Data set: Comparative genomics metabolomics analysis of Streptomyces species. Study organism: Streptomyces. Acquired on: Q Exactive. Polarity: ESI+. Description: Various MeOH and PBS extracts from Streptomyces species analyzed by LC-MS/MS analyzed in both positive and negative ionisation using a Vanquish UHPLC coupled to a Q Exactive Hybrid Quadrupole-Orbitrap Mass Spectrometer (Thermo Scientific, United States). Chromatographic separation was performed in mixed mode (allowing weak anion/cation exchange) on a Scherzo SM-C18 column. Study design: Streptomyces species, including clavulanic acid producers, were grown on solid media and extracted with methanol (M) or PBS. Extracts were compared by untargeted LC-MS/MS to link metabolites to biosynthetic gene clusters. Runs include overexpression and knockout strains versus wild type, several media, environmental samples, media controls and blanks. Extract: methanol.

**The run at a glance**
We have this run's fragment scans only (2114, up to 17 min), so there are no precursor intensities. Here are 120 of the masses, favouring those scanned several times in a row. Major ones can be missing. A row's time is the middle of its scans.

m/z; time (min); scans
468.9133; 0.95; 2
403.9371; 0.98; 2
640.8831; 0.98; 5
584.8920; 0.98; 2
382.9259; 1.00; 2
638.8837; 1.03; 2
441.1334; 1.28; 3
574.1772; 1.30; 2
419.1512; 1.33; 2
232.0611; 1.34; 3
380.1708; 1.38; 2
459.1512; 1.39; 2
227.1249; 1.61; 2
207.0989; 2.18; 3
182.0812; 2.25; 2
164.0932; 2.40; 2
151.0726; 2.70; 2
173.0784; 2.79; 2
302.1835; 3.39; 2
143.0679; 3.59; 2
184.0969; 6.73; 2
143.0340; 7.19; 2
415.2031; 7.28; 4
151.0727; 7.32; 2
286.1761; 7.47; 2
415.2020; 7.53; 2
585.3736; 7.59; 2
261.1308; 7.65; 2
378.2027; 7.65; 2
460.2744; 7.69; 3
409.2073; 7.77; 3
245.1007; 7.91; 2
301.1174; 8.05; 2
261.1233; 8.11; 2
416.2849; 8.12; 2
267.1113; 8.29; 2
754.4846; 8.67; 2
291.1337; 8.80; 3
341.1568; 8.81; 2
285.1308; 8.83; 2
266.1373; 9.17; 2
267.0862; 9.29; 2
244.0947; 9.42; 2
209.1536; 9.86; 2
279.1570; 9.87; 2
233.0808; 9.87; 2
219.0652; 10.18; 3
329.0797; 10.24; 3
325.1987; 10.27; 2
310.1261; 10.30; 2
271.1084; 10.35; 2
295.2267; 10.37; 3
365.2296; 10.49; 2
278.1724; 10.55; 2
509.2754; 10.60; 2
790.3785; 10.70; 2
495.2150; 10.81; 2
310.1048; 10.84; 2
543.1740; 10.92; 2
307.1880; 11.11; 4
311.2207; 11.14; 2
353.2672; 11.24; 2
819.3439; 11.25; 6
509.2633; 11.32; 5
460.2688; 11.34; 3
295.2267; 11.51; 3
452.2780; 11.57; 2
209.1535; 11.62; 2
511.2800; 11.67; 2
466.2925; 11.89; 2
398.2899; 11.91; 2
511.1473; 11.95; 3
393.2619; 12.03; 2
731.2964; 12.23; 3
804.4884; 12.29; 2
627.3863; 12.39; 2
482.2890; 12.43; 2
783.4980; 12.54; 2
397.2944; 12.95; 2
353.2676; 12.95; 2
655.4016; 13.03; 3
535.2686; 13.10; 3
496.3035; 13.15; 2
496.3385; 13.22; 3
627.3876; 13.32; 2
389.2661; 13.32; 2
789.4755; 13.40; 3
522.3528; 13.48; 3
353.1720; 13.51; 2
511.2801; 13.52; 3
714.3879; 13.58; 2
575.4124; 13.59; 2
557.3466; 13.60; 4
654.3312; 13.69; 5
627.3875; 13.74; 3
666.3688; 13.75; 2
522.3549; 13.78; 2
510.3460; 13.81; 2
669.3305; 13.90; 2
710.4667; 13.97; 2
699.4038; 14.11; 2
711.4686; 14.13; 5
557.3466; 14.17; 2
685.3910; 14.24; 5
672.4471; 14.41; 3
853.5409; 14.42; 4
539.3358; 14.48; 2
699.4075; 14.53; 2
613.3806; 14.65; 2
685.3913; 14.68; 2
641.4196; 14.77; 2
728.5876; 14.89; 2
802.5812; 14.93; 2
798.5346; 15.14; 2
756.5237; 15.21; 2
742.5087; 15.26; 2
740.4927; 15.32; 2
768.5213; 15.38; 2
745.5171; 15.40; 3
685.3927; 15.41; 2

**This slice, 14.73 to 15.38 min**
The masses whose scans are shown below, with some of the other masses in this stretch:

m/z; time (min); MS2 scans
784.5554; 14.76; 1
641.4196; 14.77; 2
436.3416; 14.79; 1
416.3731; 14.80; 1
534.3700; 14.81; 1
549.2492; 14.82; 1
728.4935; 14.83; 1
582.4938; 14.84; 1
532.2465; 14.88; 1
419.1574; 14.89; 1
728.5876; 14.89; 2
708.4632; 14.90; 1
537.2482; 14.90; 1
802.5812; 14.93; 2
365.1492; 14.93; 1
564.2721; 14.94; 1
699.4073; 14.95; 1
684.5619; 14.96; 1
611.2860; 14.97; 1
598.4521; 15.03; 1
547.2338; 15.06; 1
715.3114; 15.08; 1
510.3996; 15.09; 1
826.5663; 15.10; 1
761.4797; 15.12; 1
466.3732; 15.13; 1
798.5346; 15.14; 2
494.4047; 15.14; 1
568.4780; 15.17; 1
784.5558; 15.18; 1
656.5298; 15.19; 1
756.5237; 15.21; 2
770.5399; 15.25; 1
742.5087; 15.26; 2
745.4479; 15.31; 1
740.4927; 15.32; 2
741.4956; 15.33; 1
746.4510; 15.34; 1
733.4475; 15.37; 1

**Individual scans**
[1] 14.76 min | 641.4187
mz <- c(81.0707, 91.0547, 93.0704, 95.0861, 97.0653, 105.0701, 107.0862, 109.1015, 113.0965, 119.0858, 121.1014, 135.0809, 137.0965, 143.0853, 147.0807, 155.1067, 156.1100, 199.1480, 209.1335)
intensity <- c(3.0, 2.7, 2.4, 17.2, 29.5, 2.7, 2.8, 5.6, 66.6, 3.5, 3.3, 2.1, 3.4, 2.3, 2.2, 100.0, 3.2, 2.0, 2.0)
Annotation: Tentatively Crassostreaxanthin A acetate, CC(=O)CC1CC(C)C(C)(CC(=O)C(C)=CC=CC(C)=CC=CC=C(C)C=CC=C(C)C#CC2=C(C)CC(OC(C)=O)CC2(C)C)O1 (C42H56O5, [M+H]+). (p = 0.50).
Possible structures for C42H56O5 [M+H]+ (probability): Crassostreaxanthin A acetate, CC(=O)CC1CC(C)C(C)(CC(=O)C(C)=CC=CC(C)=CC=CC=C(C)C=CC=C(C)C#CC2=C(C)CC(OC(C)=O)CC2(C)C)O1: 50%; other: 50%
Annotated peaks: 155.1067 = C9H15O2+; 113.0965 = C7H13O+; 109.1015 = C8H13+; 97.0653 = C6H9O+; 95.0861 = C7H11+

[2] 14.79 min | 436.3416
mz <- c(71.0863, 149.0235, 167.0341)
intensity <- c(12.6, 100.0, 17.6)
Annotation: C26H46NO4+; most likely C26H42O4 as [M+NH4]+. No structure assigned. (p = 0.93). Likely class: Benzene and substituted derivatives.
Possible structures for C26H42O4 [M+NH4]+ (probability): Dinonyl phthalate, CCCCCCCCCOC(=O)c1ccccc1C(=O)OCCCCCCCCC: 11%; Octyl decyl phthalate, CCCCCCCCCCOC(=O)c1ccccc1C(=O)OCCCCCCCC: 5%; 1-O-heptyl 2-O-undecyl benzene-1,2-dicarboxylate, CCCCCCCCCCCOC(=O)c1ccccc1C(=O)OCCCCCCC: 4%; bis(2-ethylheptyl) benzene-1,2-dicarboxylate, CCCCCC(CC)COC(=O)c1ccccc1C(=O)OCC(CC)CCCCC: 3%; other: 77%
Annotated peaks: 167.0341 = C8H7O4+; 149.0235 = C8H5O3+; 71.0863 = C5H11+

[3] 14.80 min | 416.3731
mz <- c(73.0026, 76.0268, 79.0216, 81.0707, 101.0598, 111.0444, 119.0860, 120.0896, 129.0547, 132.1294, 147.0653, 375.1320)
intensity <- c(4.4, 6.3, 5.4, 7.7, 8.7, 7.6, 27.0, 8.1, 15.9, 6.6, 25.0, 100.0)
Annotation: By mass alone: 129.0547 C6H9O3+, 119.0860 C9H11+, 111.0444 C6H7O2+, 101.0598 C5H9O2+.

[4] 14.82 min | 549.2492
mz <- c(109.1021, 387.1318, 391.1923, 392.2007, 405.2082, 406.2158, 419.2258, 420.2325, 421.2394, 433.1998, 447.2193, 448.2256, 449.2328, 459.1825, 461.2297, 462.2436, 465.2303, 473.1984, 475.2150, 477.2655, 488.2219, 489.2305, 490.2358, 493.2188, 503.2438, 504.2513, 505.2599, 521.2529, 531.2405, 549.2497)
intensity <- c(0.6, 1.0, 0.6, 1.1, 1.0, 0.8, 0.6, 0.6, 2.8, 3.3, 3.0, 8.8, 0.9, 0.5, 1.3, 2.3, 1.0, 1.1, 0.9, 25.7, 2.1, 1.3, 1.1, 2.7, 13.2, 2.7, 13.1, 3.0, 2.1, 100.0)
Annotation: [M+H]+ of C33H32N4O4; a weak lead is C=Cc1c(C)c2cc3nc4c5c6nc(cc7[nH]c(cc1[nH]2)c(C)c7CC)C(C)=C6C(=O)OC5(O)C(=O)CCC4C3C or something close to it. (p = 0.50). Likely class: Tetrapyrroles and derivatives.
Possible structures for C33H32N4O4 [M+H]+ (probability): C=Cc1c(C)c2cc3nc4c5c6nc(cc7[nH]c(cc1[nH]2)c(C)c7CC)C(C)=C6C(=O)OC5(O)C(=O)CCC4C3C: 35%; C=CC1=C(C)c2cc3[nH]c(c4c5[nH]c(cc6nc(cc1n2)C(C)=C6CC)c(C)c5C(=O)OC4=O)C(CCC=O)C3C (in silico): 4%; other: 61%
Annotated peaks: 549.2497 = C33H33N4O4+ (precursor); 531.2405 = C33H31N4O3+ (loss of H2O); 505.2599 = C32H33N4O2+ (loss of CO2); 503.2438 = C32H31N4O2+ (loss of CH2O2); 489.2305 = C31H29N4O2+ (loss of C2H4O2); 477.2655 = C31H33N4O+ (loss of C2O3); 473.1984 = C30H25N4O2+ (loss of C3H8O2); 462.2436 = C32H32NO2+ (loss of CHN3O2); 447.2193 = C29H27N4O+; 433.1998 = C25H27N3O4+•

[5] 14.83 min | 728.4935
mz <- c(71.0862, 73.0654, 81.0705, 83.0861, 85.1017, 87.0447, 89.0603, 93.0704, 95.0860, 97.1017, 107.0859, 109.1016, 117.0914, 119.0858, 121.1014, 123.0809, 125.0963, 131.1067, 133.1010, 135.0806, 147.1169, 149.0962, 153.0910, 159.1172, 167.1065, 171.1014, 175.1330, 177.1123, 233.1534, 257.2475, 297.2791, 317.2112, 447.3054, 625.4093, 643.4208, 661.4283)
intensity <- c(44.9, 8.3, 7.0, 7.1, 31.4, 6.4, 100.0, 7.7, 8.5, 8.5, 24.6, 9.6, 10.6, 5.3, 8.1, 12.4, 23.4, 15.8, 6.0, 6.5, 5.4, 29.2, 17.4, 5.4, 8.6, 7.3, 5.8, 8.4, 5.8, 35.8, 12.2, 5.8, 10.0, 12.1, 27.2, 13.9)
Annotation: C39H70NO11+; most likely C39H66O11 as [M+NH4]+. No structure assigned. A better scan would help confirm this. (p = 0.92).
Annotated peaks: 643.4208 = C38H59O8+; 625.4093 = C38H57O7+; 317.2112 = C20H29O3+; 297.2791 = C19H37O2+; 257.2475 = C16H33O2+; 233.1534 = C15H21O2+; 175.1330 = C9H19O3+; 171.1014 = C9H15O3+; 167.1065 = C10H15O2+; 159.1172 = C12H15+; 153.0910 = C9H13O2+; 149.0962 = C10H13O+; 147.1169 = C11H15+; 135.0806 = C9H11O+; 133.1010 = C10H13+; 131.1067 = C7H15O2+; 125.0963 = C8H13O+; 123.0809 = C8H11O+; 121.1014 = C9H13+; 119.0858 = C9H11+; 117.0914 = C6H13O2+; 109.1016 = C8H13+; 107.0859 = C8H11+; 97.1017 = C7H13+; 95.0860 = C7H11+; 93.0704 = C7H9+; 87.0447 = C4H7O2+; 85.1017 = C6H13+; 83.0861 = C6H11+; 81.0705 = C6H9+; 73.0654 = C4H9O+; 71.0862 = C5H11+

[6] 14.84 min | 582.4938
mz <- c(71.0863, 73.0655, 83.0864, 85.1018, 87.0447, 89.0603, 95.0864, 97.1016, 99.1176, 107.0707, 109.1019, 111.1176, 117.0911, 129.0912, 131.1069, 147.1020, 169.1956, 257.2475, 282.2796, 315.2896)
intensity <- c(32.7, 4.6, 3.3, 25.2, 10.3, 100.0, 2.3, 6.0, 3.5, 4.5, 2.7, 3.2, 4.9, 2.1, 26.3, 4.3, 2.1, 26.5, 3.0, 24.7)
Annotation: C31H68NO8+; most likely C31H64O8 as [M+NH4]+. No structure assigned. (p = 0.95). Likely class: Organooxygen compounds.
Possible structures for C31H64O8 [M+NH4]+ (probability): CCCCCCCCCCCCOCC(C)OCC(C)OCC(C)OCC(C)OCC(C)OCCOCCO: 9%; CCCCCCCCCCCCCOCC(C)OCC(C)OCC(C)OCC(C)OCCOCCOCCO: 4%; other: 87%
Annotated peaks: 315.2896 = C19H39O3+; 257.2475 = C16H33O2+; 147.1020 = C7H15O3+; 131.1069 = C7H15O2+; 117.0911 = C6H13O2+; 107.0707 = C4H11O3+; 97.1016 = C7H13+; 87.0447 = C4H7O2+; 85.1018 = C6H13+; 73.0655 = C4H9O+; 71.0863 = C5H11+

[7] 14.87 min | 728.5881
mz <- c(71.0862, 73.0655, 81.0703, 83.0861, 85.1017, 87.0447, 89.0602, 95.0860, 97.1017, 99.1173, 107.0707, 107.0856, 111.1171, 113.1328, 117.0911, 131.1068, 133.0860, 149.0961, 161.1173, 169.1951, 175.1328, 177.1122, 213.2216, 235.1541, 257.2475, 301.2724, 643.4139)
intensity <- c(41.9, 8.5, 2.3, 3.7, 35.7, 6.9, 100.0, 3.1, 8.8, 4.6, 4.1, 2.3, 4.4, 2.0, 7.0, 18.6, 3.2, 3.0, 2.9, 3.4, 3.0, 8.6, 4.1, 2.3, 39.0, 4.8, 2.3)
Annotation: [M+NH4]+ of C38H78O11; a weak lead is CCCCCCCCCCCCOCC(C)OCC(C)OCC(C)OCC(C)OCC(C)OCC(C)OCCOCCOCCOCCO or something close to it. (p = 0.51). Likely class: Organooxygen compounds.
Annotated peaks: 257.2475 = C16H33O2+; 213.2216 = C14H29O+; 131.1068 = C7H15O2+; 117.0911 = C6H13O2+; 111.1171 = C8H15+; 107.0707 = C4H11O3+; 99.1173 = C7H15+; 97.1017 = C7H13+; 87.0447 = C4H7O2+; 85.1017 = C6H13+; 73.0655 = C4H9O+; 71.0862 = C5H11+

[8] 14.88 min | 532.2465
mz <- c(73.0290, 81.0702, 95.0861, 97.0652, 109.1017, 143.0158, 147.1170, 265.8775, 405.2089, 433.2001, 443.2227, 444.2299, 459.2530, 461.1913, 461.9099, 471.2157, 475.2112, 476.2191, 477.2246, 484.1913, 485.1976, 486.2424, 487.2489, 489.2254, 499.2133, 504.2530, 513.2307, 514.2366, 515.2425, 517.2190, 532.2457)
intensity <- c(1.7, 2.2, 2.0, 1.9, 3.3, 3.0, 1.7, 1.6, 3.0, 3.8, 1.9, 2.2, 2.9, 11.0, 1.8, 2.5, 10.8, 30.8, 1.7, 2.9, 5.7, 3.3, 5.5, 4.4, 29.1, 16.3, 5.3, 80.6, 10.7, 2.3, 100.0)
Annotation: Precursor loses H2O to 514.2366, CO to 504.2530.

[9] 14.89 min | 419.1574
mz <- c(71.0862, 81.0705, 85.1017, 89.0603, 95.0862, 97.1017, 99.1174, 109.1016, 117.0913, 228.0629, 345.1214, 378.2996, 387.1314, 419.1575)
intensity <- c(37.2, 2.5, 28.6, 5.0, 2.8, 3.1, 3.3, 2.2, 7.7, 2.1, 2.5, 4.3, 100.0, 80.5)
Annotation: C22H24N2NaO5+; most likely C22H24N2O5 as [M+Na]+. No structure assigned. Another ion of the same compound would help confirm this. (p = 0.86).
Annotated peaks: 419.1575 = C22H24N2NaO5+ (precursor); 387.1314 = C21H20N2NaO4+ (loss of CH4O); 117.0913 = C6H13O2+; 85.1017 = C6H13+; 71.0862 = C5H11+

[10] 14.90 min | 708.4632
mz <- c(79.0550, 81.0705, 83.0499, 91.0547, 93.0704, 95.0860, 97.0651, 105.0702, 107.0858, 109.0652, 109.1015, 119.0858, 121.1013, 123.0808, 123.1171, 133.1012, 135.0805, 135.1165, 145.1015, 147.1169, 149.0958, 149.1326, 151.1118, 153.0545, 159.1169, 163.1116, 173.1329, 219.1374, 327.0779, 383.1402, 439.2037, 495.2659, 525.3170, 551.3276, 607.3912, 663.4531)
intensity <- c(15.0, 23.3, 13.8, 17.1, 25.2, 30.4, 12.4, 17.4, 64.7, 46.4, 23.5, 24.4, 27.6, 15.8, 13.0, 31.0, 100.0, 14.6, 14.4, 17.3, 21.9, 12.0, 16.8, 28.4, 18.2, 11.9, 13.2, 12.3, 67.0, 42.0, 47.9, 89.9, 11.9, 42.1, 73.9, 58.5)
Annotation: By mass alone: 173.1329 C13H17+, 159.1169 C12H15+, 151.1118 C10H15O+, 149.1326 C11H17+, 147.1169 C11H15+, 145.1015 C11H13+, 135.0805 C9H11O+, 133.1012 C10H13+, 123.1171 C9H15+, 123.0808 C8H11O+, 121.1013 C9H13+, 119.0858 C9H11+, 109.1015 C8H13+, 109.0652 C7H9O+, 107.0858 C8H11+, 105.0702 C8H9+, 97.0651 C6H9O+, 95.0860 C7H11+, 93.0704 C7H9+, 91.0547 C7H7+, 81.0705 C6H9+, 79.0550 C6H7+. Commonly read as 91.0547 (benzyl or tropylium), though other structures fit.

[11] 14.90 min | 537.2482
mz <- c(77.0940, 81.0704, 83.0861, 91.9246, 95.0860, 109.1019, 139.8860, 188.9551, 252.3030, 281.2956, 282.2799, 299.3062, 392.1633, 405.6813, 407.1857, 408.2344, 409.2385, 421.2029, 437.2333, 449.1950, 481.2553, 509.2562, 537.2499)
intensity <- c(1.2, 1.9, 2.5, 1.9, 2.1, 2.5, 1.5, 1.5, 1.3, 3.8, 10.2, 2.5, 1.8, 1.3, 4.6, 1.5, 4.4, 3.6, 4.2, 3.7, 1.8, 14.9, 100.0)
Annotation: By mass alone: 109.1019 C8H13+, 95.0860 C7H11+, 83.0861 C6H11+, 81.0704 C6H9+.

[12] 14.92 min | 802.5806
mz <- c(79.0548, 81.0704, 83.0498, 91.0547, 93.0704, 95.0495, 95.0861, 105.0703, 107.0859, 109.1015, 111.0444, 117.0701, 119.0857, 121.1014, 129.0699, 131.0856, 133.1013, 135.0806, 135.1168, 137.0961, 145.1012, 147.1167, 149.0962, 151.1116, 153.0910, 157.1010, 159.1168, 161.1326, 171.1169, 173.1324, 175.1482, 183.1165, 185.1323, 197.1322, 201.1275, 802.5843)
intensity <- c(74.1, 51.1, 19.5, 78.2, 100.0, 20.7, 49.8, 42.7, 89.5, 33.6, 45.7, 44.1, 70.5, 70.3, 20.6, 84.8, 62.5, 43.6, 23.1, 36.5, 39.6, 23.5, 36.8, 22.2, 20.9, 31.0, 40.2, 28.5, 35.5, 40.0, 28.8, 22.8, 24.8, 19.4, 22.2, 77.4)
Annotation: By mass alone: 173.1324 C13H17+, 171.1169 C13H15+, 161.1326 C12H17+, 159.1168 C12H15+, 157.1010 C12H13+, 151.1116 C10H15O+, 149.0962 C10H13O+, 147.1167 C11H15+, 145.1012 C11H13+, 137.0961 C9H13O+, 135.1168 C10H15+, 135.0806 C9H11O+, 133.1013 C10H13+, 131.0856 C10H11+, 129.0699 C10H9+, 121.1014 C9H13+, 119.0857 C9H11+, 117.0701 C9H9+, 111.0444 C6H7O2+, 109.1015 C8H13+, 107.0859 C8H11+, 105.0703 C8H9+, 95.0861 C7H11+, 95.0495 C6H7O+, 93.0704 C7H9+, 91.0547 C7H7+, 83.0498 C5H7O+, 81.0704 C6H9+, 79.0548 C6H7+. Commonly read as 91.0547 (benzyl or tropylium), though other structures fit.

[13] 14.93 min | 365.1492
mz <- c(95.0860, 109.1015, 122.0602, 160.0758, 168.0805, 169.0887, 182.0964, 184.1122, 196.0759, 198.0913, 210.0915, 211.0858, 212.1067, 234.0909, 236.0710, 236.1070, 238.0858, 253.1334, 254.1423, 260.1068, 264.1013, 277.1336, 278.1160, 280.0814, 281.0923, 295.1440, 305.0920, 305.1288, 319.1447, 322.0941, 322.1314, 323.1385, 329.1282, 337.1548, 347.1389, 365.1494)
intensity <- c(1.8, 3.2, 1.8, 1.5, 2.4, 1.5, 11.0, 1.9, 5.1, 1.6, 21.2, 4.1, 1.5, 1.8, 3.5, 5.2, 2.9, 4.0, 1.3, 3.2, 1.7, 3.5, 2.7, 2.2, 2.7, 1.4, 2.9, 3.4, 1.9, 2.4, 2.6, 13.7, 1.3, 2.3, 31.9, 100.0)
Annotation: C21H21N2O4+; most likely C21H20N2O4 as [M+H]+. No structure assigned. (p = 0.88).
Annotated peaks: 365.1494 = C21H21N2O4+ (precursor); 347.1389 = C21H19N2O3+ (loss of H2O); 337.1548 = C20H21N2O3+ (loss of CO); 329.1282 = C21H17N2O2+ (loss of 2 H2O); 319.1447 = C20H19N2O2+ (loss of CH2O2); 305.1288 = C19H17N2O2+ (loss of C2H4O2); 305.0920 = C18H13N2O3+ (loss of C3H8O); 295.1440 = C18H19N2O2+ (loss of C3H2O2); 281.0923 = C16H13N2O3+ (loss of C5H8O); 277.1336 = C18H17N2O+ (loss of C3H4O3); 260.1068 = C18H14NO+; 253.1334 = C16H17N2O+; 236.1070 = C16H14NO+; 236.0710 = C15H10NO2+; 234.0909 = C16H12NO+; 212.1067 = C14H14NO+; 210.0915 = C14H12NO+; 198.0913 = C13H12NO+; 196.0759 = C13H10NO+; 184.1122 = C13H14N+; 182.0964 = C13H12N+; 168.0805 = C12H10N+; 160.0758 = C10H10NO+; 122.0602 = C7H8NO+; 109.1015 = C8H13+; 95.0860 = C7H11+

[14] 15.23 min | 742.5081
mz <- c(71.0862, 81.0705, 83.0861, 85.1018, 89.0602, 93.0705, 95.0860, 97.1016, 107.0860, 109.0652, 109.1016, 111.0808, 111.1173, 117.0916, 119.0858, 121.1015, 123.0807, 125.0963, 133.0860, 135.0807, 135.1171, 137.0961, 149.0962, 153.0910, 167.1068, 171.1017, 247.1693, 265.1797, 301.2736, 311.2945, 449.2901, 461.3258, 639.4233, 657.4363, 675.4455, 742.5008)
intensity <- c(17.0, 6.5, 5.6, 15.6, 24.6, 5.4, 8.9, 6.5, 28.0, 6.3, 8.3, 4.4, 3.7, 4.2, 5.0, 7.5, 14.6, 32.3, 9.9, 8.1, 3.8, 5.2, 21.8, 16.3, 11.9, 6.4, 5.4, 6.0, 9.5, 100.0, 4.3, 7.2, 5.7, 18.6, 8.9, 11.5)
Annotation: [M+NH4]+ of C40H68O11; probably Nigericin, COC1CC(CC2CCC(C)C(C(C)C(=O)O)O2)OC2(OC(C)(C3CCC(C)(C4OC(C5OC(O)(CO)C(C)CC5C)CC4C)O3)CC2C)C1C or a near isomer. A better scan would help confirm this. (p = 0.71).
Possible structures for C40H68O11 [M+NH4]+ (probability): Nigericin, COC1CC(CC2CCC(C)C(C(C)C(=O)O)O2)OC2(OC(C)(C3CCC(C)(C4OC(C5OC(O)(CO)C(C)CC5C)CC4C)O3)CC2C)C1C: 38%; Abierixin, COC1CC(CC(O)CCC(C)C=C(C)C(=O)O)OC2(OC(C)(C3CCC(C)(C4OC(C5OC(O)(CO)C(C)CC5C)CC4C)O3)CC2C)C1C: 9%; CC1CC(C)C(O)(CO)OC1C1CC(C)C(C2(C)CCC(C3(C)CC(C)C4(OC(CC5CCC(C)C(C(C)C(=O)O)O5)CC(CO)C4C)O3)O2)O1: 3%; other: 50%
Annotated peaks: 657.4363 = C39H61O8+; 461.3258 = C28H45O5+; 449.2901 = C26H41O6+; 311.2945 = C20H39O2+; 301.2736 = C18H37O3+; 265.1797 = C16H25O3+; 247.1693 = C16H23O2+; 171.1017 = C9H15O3+; 167.1068 = C10H15O2+; 153.0910 = C9H13O2+; 149.0962 = C10H13O+; 137.0961 = C9H13O+; 135.0807 = C9H11O+; 125.0963 = C8H13O+; 123.0807 = C8H11O+; 121.1015 = C9H13+; 119.0858 = C9H11+; 117.0916 = C6H13O2+; 111.0808 = C7H11O+; 109.1016 = C8H13+; 109.0652 = C7H9O+; 107.0860 = C8H11+; 97.1016 = C7H13+; 95.0860 = C7H11+; 93.0705 = C7H9+; 85.1018 = C6H13+; 83.0861 = C6H11+; 81.0705 = C6H9+; 71.0862 = C5H11+

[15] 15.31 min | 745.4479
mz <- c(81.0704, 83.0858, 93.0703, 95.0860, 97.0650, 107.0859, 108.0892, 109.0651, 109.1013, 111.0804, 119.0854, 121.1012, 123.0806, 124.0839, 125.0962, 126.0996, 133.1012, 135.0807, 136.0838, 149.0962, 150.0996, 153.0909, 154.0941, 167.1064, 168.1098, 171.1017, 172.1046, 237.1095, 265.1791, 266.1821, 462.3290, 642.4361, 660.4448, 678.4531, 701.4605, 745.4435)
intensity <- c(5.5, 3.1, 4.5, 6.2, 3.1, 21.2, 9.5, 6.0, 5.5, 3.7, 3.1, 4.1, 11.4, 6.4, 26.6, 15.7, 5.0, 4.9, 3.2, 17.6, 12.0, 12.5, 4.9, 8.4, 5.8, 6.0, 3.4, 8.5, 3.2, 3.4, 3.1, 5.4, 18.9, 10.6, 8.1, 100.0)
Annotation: Precursor loses CO2 to 701.4605. By mass alone: 171.1017 C9H15O3+, 149.0962 C10H13O+, 135.0807 C9H11O+, 133.1012 C10H13+, 125.0962 C8H13O+, 123.0806 C8H11O+, 121.1012 C9H13+, 119.0854 C9H11+, 111.0804 C7H11O+, 109.1013 C8H13+, 109.0651 C7H9O+, 107.0859 C8H11+, 97.0650 C6H9O+, 95.0860 C7H11+, 93.0703 C7H9+, 83.0858 C6H11+, 81.0704 C6H9+.

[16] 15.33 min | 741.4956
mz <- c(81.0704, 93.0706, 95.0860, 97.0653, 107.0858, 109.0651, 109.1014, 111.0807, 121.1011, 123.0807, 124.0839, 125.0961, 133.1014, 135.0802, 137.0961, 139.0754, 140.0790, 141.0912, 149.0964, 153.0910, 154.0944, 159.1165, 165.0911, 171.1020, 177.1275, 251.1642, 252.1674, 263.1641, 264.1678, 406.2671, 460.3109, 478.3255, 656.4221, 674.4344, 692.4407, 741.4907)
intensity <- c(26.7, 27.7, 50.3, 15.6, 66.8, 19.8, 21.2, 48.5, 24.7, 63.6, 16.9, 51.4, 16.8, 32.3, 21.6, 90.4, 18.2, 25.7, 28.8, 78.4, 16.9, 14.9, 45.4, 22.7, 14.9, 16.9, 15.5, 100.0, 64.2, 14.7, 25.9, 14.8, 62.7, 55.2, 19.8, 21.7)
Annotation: C40H70NO11+; most likely C40H66O11 as [M+NH4]+. No structure assigned. The selected precursor is its M+1 isotope peak. (p = 0.71)

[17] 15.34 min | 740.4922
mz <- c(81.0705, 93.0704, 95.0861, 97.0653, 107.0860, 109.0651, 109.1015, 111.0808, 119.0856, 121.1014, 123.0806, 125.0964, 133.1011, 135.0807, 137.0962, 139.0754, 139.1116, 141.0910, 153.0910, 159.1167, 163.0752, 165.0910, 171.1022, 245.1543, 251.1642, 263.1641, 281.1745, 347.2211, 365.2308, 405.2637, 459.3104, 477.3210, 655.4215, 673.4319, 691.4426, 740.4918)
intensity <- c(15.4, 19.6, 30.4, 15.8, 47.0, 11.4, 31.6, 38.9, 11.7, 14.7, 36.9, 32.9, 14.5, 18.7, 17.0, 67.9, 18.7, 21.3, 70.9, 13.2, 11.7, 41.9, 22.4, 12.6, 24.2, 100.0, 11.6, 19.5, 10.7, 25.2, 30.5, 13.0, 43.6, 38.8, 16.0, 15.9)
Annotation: C40H70NO11+; most likely C40H66O11 as [M+NH4]+. No structure assigned. (p = 0.89).
Annotated peaks: 740.4918 = C40H70NO11+ (precursor); 691.4426 = C39H63O10+; 673.4319 = C39H61O9+; 655.4215 = C39H59O8+; 477.3210 = C28H45O6+; 459.3104 = C28H43O5+; 405.2637 = C24H37O5+; 281.1745 = C16H25O4+; 263.1641 = C16H23O3+; 251.1642 = C15H23O3+; 245.1543 = C16H21O2+; 171.1022 = C9H15O3+; 165.0910 = C10H13O2+; 163.0752 = C10H11O2+; 159.1167 = C12H15+; 153.0910 = C9H13O2+; 141.0910 = C8H13O2+; 139.1116 = C9H15O+; 139.0754 = C8H11O2+; 137.0962 = C9H13O+; 135.0807 = C9H11O+; 133.1011 = C10H13+; 125.0964 = C8H13O+; 123.0806 = C8H11O+; 121.1014 = C9H13+; 119.0856 = C9H11+; 111.0808 = C7H11O+; 109.1015 = C8H13+; 109.0651 = C7H9O+; 107.0860 = C8H11+; 97.0653 = C6H9O+; 95.0861 = C7H11+; 93.0704 = C7H9+; 81.0705 = C6H9+

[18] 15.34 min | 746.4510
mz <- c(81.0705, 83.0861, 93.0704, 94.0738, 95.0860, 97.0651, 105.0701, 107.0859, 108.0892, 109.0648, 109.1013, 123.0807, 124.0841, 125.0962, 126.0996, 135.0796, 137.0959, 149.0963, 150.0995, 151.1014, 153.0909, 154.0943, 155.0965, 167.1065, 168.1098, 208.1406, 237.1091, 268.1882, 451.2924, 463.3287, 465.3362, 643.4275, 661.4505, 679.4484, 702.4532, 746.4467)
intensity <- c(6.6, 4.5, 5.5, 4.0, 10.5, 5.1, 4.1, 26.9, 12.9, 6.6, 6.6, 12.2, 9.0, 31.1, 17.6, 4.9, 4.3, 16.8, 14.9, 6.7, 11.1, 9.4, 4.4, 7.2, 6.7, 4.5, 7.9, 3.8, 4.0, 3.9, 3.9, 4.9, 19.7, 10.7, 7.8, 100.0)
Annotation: By mass alone: 149.0963 C10H13O+, 125.0962 C8H13O+, 123.0807 C8H11O+, 109.1013 C8H13+, 109.0648 C7H9O+, 107.0859 C8H11+, 105.0701 C8H9+, 97.0651 C6H9O+, 95.0860 C7H11+, 93.0704 C7H9+, 83.0861 C6H11+, 81.0705 C6H9+.

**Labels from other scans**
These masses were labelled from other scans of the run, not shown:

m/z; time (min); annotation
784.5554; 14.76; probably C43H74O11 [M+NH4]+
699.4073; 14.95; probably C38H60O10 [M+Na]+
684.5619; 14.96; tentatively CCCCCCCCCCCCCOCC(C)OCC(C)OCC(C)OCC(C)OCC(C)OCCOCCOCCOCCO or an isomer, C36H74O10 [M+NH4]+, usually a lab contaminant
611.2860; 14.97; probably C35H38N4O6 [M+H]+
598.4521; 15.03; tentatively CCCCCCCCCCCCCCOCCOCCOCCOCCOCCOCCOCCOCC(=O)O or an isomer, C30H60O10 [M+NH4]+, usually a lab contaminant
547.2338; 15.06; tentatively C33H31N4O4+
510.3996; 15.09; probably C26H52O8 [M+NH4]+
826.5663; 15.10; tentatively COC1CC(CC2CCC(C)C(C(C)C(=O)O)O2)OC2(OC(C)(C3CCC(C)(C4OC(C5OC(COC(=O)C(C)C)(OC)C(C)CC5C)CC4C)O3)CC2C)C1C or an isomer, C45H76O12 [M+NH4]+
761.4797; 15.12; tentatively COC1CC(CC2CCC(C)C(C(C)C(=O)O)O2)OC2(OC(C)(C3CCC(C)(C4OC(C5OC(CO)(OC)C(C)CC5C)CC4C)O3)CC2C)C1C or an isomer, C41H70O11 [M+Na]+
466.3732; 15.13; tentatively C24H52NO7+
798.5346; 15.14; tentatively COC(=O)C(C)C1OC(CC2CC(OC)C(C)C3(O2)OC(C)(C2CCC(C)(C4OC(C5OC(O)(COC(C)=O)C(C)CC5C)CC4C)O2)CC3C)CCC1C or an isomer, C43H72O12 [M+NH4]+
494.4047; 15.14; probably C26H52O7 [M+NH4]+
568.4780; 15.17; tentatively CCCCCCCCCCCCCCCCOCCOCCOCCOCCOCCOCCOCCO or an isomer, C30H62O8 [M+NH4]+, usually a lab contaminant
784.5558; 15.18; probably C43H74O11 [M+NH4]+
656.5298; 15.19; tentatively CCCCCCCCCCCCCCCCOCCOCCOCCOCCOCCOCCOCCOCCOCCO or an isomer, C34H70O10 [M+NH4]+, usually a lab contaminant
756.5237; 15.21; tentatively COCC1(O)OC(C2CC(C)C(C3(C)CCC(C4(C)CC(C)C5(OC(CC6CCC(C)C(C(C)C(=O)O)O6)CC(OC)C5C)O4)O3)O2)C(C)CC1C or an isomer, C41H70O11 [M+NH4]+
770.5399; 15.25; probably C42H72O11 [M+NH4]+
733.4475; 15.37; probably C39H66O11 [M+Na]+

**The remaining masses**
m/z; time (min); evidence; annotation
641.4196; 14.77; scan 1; tentatively Crassostreaxanthin A acetate, C42H56O5 [M+H]+
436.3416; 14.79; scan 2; probably C26H42O4 [M+NH4]+
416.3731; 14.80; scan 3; unlabelled
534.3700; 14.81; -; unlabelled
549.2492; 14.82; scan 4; tentatively C=Cc1c(C)c2cc3nc4c5c6nc(cc7[nH]c(cc1[nH]2)c(C)c7CC)C(C)=C6C(=O)OC5(O)C(=O)CCC4C3C or an isomer, C33H32N4O4 [M+H]+
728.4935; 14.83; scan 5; probably C39H66O11 [M+NH4]+
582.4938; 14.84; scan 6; probably C31H64O8 [M+NH4]+
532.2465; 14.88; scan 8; unlabelled
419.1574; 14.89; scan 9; probably C22H24N2O5 [M+Na]+
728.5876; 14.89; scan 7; tentatively CCCCCCCCCCCCOCC(C)OCC(C)OCC(C)OCC(C)OCC(C)OCC(C)OCCOCCOCCOCCO or an isomer, C38H78O11 [M+NH4]+, usually a lab contaminant
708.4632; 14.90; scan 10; unlabelled
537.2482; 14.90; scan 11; unlabelled
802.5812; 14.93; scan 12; unlabelled
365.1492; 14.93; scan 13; probably C21H20N2O4 [M+H]+
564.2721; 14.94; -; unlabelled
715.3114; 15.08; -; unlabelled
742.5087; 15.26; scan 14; likely Nigericin or an isomer, C40H68O11 [M+NH4]+
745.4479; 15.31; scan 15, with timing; probably [M+Na]+ of the molecule that gives 740.4927 (C40H66O11)
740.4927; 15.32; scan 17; probably C40H66O11 [M+NH4]+
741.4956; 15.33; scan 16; perhaps an isotope peak of C40H70NO11+
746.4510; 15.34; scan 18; unlabelled

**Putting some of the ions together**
- At 15.32 min, 2 masses probably come from one molecule, C40H66O11: 740.4927 [M+NH4]+ and 745.4479 [M+Na]+.